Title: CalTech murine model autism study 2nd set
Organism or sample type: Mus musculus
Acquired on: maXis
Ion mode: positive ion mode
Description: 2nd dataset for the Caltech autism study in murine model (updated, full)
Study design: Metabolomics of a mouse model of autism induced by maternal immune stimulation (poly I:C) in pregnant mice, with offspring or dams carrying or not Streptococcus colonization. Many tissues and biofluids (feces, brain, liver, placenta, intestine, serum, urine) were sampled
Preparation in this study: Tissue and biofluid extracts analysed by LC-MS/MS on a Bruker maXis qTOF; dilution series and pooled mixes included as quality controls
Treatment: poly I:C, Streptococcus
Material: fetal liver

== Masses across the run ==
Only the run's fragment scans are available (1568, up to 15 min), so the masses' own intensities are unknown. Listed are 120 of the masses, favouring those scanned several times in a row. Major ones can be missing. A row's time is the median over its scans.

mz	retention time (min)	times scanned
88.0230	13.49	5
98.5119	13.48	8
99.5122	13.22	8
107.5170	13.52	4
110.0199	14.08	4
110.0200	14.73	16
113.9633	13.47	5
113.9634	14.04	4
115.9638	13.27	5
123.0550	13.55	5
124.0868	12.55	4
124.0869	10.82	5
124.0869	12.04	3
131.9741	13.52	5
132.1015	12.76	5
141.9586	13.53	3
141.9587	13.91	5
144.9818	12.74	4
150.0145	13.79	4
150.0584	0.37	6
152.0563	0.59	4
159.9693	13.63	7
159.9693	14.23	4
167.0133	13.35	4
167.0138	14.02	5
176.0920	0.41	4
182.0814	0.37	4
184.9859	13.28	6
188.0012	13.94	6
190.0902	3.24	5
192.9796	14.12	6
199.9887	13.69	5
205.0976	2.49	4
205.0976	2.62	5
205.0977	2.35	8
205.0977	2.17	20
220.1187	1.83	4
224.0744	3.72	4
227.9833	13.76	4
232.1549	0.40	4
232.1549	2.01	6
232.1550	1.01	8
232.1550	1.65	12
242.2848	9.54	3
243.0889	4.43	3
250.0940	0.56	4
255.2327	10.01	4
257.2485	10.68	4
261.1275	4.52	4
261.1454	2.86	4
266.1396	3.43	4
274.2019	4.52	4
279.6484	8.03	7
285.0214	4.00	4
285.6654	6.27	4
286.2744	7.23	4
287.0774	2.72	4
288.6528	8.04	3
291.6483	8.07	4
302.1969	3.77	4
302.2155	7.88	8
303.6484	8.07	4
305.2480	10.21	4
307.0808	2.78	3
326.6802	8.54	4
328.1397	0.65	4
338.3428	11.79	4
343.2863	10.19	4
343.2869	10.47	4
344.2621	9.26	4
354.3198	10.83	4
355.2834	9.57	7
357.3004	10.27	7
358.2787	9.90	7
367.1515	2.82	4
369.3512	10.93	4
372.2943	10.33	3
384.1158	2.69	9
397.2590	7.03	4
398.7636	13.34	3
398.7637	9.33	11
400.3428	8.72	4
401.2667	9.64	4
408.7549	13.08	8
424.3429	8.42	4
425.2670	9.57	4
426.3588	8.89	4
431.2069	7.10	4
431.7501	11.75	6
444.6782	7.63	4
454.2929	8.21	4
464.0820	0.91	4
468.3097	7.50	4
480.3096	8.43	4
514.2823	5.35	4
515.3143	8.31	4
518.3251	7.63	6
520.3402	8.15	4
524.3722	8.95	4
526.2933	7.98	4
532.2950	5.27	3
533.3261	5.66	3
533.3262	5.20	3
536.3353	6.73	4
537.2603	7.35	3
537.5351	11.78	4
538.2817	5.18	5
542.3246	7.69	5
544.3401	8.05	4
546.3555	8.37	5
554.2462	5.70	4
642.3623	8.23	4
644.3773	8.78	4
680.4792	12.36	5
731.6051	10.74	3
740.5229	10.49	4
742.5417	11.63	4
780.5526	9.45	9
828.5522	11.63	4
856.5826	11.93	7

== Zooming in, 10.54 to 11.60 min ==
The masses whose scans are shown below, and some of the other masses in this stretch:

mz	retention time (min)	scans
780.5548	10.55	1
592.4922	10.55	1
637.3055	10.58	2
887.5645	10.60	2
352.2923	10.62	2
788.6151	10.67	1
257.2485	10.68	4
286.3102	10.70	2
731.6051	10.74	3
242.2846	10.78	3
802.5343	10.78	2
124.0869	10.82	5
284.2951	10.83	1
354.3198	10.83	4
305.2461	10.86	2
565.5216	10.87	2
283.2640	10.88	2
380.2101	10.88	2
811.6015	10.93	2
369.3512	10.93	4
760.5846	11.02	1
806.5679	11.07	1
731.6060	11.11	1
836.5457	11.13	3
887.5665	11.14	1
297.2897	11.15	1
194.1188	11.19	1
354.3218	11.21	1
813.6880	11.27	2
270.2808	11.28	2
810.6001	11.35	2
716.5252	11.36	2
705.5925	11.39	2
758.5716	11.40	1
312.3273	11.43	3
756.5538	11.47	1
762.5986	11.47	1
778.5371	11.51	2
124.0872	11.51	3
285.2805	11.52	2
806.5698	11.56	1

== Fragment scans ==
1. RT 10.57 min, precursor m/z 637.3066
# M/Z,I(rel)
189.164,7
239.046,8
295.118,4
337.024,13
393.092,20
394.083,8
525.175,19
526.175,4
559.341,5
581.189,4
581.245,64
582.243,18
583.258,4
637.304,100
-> Ion formula probably C23H46N6NaO13+. A better scan would help confirm this.

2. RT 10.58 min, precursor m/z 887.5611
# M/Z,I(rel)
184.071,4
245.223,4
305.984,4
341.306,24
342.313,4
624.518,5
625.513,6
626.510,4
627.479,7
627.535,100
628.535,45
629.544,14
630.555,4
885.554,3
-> Ion C47H84O13P+, likely [M+H]+ of C47H83O13P; structure open. Confidence 0.94. Class: Glycerophospholipids.
Peaks:
341.306 C21H41O3+
627.535 C41H71O4+

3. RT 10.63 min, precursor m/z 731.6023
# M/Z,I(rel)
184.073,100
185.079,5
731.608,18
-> Ion formula probably C41H84N2O6P+. A better scan would help confirm this. Confidence 0.88.
Peaks:
184.073 C5H15NO4P+
731.608 C41H84N2O6P+ (precursor)

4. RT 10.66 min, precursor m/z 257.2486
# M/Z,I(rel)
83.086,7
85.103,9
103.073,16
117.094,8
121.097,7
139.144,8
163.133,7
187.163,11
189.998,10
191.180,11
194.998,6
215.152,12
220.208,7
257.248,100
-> Ion formula C16H33O2+; adduct and structure open. A better scan would help confirm this.

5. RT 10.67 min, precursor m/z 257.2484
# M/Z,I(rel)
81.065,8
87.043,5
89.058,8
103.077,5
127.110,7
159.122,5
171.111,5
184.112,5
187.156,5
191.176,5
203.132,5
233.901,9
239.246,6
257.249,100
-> Ion formula C16H33O2+; adduct and structure open. A better scan would help confirm this.

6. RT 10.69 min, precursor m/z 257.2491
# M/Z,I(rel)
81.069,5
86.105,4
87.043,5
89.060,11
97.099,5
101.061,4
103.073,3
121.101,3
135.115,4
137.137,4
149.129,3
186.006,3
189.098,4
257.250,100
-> Ion C16H33O2+, likely [M+H]+ of C16H32O2; structure open.

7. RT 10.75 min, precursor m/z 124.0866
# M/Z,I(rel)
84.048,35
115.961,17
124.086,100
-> Ion formula probably C6H10N3+. A better scan would help confirm this.

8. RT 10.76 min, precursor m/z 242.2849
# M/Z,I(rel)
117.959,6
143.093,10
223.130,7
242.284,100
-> Ion formula probably C16H36N+.

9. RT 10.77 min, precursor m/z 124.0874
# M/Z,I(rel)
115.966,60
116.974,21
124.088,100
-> Ion formula probably C6H10N3+. A better scan would help confirm this.

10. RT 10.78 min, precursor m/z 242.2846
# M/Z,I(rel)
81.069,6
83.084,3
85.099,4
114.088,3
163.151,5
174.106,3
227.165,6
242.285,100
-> Ion formula probably C16H36N+. A better scan would help confirm this.

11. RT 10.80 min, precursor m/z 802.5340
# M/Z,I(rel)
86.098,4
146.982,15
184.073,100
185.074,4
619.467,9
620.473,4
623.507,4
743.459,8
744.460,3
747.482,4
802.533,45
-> Ion formula C44H78NNaO8P+; adduct and structure open. Confidence 0.94. Class: Glycerophospholipids.
Peaks:
146.982 C2H5NaO4P+
623.507 C41H67O4+
743.459 C41H69NaO8P+ (C3H9N lost)
802.533 C44H78NNaO8P+ (precursor)

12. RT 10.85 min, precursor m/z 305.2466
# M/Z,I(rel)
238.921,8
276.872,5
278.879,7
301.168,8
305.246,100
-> Ion formula C18H34NaO2+; adduct and structure open. Another ion of the same compound would help confirm this.

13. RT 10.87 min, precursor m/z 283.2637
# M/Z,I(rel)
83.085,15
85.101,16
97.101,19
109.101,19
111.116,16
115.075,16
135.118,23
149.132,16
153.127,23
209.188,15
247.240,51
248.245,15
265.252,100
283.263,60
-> Ion formula C18H35O2+; adduct and structure open. Possibly formed in the source. Confidence 1.00.
Peaks:
83.085 C6H11+
85.101 C6H13+
97.101 C7H13+
109.101 C8H13+
111.116 C8H15+
115.075 C6H11O2+
135.118 C10H15+
149.132 C11H17+
153.127 C10H17O+
265.252 C18H33O+ (H2O lost)
283.263 C18H35O2+ (precursor)

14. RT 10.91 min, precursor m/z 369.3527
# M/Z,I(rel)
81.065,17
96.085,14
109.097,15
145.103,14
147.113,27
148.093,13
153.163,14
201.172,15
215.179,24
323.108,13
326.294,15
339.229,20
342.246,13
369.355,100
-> Small ions: 153.163 C11H21+. Formula: undetermined. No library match.

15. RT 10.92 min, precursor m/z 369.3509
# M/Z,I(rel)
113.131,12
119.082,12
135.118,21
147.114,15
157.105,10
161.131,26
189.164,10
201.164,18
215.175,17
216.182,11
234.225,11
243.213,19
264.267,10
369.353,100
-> Ion formula C27H45+; adduct and structure open.

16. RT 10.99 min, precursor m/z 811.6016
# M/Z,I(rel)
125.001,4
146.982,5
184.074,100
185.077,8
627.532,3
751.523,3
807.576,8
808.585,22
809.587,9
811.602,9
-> Probably PC 38:4, C46H84NO8P, as [M+H]+. What was isolated is the M+1 isotope of that ion. Confidence 0.80.

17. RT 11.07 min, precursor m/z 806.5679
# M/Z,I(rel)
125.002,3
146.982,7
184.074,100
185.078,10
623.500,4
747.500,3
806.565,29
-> Ion C46H81NO8P+, likely [M+H]+ of C46H80NO8P; structure open. Confidence 0.91. Class: Glycerophospholipids.
Peaks:
184.074 C5H15NO4P+
806.565 C46H81NO8P+ (precursor)

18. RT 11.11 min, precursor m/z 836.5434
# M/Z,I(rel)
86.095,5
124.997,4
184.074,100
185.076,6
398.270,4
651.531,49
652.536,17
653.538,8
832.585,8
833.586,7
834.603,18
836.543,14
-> Ion C46H79NO10P+, likely [M+H]+ of C46H78NO10P; structure open. Confidence 0.95. Class: Glycerophospholipids.
Peaks:
86.095 C5H12N+
184.074 C5H15NO4P+
836.543 C46H79NO10P+ (precursor)

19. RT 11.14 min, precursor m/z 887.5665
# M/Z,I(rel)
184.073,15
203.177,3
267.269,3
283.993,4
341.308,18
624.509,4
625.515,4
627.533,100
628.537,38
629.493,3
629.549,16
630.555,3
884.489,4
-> Ion C47H84O13P+, likely [M+H]+ of C47H83O13P; structure open. Confidence 0.95. Class: Glycerophospholipids.
Peaks:
627.533 C41H71O4+
629.549 C41H73O4+

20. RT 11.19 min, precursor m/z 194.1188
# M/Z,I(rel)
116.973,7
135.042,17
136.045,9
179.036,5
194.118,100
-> Ion formula probably C11H16NO2+. A better scan would help confirm this.

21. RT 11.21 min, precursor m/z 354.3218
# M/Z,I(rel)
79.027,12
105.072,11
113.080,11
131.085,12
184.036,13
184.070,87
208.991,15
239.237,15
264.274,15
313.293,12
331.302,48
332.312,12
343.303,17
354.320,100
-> Small ions: 131.085 C10H11+. Formula: undetermined. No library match.

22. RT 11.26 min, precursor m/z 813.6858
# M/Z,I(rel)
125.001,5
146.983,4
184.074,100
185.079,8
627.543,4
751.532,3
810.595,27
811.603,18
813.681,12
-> Ion C47H94N2O6P+, likely [M+H]+ of C47H93N2O6P; structure open. Confidence 0.94. Class: Sphingolipids.
Peaks:
125.001 C2H6O4P+
184.074 C5H15NO4P+
813.681 C47H94N2O6P+ (precursor)

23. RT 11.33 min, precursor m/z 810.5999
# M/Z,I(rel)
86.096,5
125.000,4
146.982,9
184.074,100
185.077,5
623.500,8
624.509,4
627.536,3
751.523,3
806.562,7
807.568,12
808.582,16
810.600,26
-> Ion C46H85NO8P+, likely [M+H]+ of C46H84NO8P; structure open. Confidence 0.91. Class: Glycerophospholipids.
Peaks:
86.096 C5H12N+
184.074 C5H15NO4P+
623.500 C34H72O7P+
624.509 C37H71NO4P+
810.600 C46H85NO8P+ (precursor)

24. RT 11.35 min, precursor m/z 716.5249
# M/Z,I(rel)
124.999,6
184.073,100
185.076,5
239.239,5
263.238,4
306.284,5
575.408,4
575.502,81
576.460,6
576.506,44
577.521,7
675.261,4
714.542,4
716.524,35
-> Ion formula C39H75NO8P+; adduct and structure open. Confidence 1.00. Class: Glycerophospholipids.
Peaks:
124.999 C2H6O4P+
184.073 C5H15NO4P+
575.408 C31H60O7P+
575.502 C37H67O4+
576.460 C35H62NO5+
577.521 C37H69O4+
716.524 C39H75NO8P+ (precursor)

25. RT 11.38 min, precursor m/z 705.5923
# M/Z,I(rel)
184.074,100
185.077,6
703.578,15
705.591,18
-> Ion C39H82N2O6P+, likely [M+H]+ of C39H81N2O6P; structure open. Confidence 0.97. Class: Sphingolipids.
Peaks:
184.074 C5H15NO4P+
705.591 C39H82N2O6P+ (precursor)

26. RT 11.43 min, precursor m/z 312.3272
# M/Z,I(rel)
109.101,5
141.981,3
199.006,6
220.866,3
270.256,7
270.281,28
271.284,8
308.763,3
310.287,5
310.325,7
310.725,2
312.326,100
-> Ion formula probably C20H42NO+.

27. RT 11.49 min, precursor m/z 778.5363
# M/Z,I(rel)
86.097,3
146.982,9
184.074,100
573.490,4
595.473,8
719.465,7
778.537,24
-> [M+H]+ of PC 36:6, C44H76NO8P. Confidence 0.99.
Peaks:
184.074 C5H15NO4P+
573.490 C37H65O4+
719.465 C41H68O8P+ (C3H9N lost)
778.537 C44H77NO8P+ (precursor)

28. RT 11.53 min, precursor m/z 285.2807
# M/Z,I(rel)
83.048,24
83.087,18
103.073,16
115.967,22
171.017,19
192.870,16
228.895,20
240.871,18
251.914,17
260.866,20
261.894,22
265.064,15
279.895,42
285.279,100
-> Ion formula probably C18H37O2+. A better scan would help confirm this.

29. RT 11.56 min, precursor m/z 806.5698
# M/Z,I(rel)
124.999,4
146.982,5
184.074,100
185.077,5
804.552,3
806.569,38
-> Ion C46H81NO8P+, likely [M+H]+ of C46H80NO8P; structure open. Confidence 0.94. Class: Glycerophospholipids.
Peaks:
184.074 C5H15NO4P+
806.569 C46H81NO8P+ (precursor)

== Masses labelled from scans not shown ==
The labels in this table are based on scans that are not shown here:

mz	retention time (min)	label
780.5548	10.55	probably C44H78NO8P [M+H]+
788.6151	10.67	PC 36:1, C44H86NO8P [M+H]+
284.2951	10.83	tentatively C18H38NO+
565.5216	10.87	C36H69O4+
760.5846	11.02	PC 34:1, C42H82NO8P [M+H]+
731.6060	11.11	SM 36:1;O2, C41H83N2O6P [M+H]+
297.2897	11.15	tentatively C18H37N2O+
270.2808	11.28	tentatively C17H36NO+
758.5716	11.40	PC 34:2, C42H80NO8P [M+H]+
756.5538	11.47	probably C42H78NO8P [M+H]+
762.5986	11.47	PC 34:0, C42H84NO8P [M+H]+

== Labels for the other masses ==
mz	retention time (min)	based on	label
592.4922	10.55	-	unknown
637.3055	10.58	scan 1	tentatively C23H46N6NaO13+
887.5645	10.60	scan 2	probably C47H83O13P [M+H]+
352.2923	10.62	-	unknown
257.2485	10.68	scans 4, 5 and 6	probably C16H32O2 [M+H]+
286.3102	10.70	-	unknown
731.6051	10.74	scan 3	tentatively C41H84N2O6P+
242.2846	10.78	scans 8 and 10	tentatively C16H36N+
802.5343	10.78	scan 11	C44H78NNaO8P+
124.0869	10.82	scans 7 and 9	tentatively C6H10N3+
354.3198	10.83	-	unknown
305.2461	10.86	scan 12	probably C18H34NaO2+
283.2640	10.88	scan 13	C18H35O2+
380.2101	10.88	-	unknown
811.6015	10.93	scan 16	perhaps an isotope peak of C46H85NO8P+
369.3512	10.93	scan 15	probably C27H45+
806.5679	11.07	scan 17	probably C46H80NO8P [M+H]+
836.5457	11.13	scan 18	probably C46H78NO10P [M+H]+
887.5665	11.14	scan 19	probably C47H83O13P [M+H]+
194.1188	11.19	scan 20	tentatively C11H16NO2+
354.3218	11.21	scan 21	unknown
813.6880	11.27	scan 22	probably C47H93N2O6P [M+H]+
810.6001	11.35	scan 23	probably C46H84NO8P [M+H]+
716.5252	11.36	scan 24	C39H75NO8P+
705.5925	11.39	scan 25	probably C39H81N2O6P [M+H]+
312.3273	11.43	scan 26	tentatively C20H42NO+
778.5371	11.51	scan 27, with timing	PC 36:6, C44H76NO8P [M+H]+, though it may just be [M+Na]+ of the molecule that gives 756.5538 (C42H78NO8P)
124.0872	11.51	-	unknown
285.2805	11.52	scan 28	tentatively C18H37O2+
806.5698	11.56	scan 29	probably C46H80NO8P [M+H]+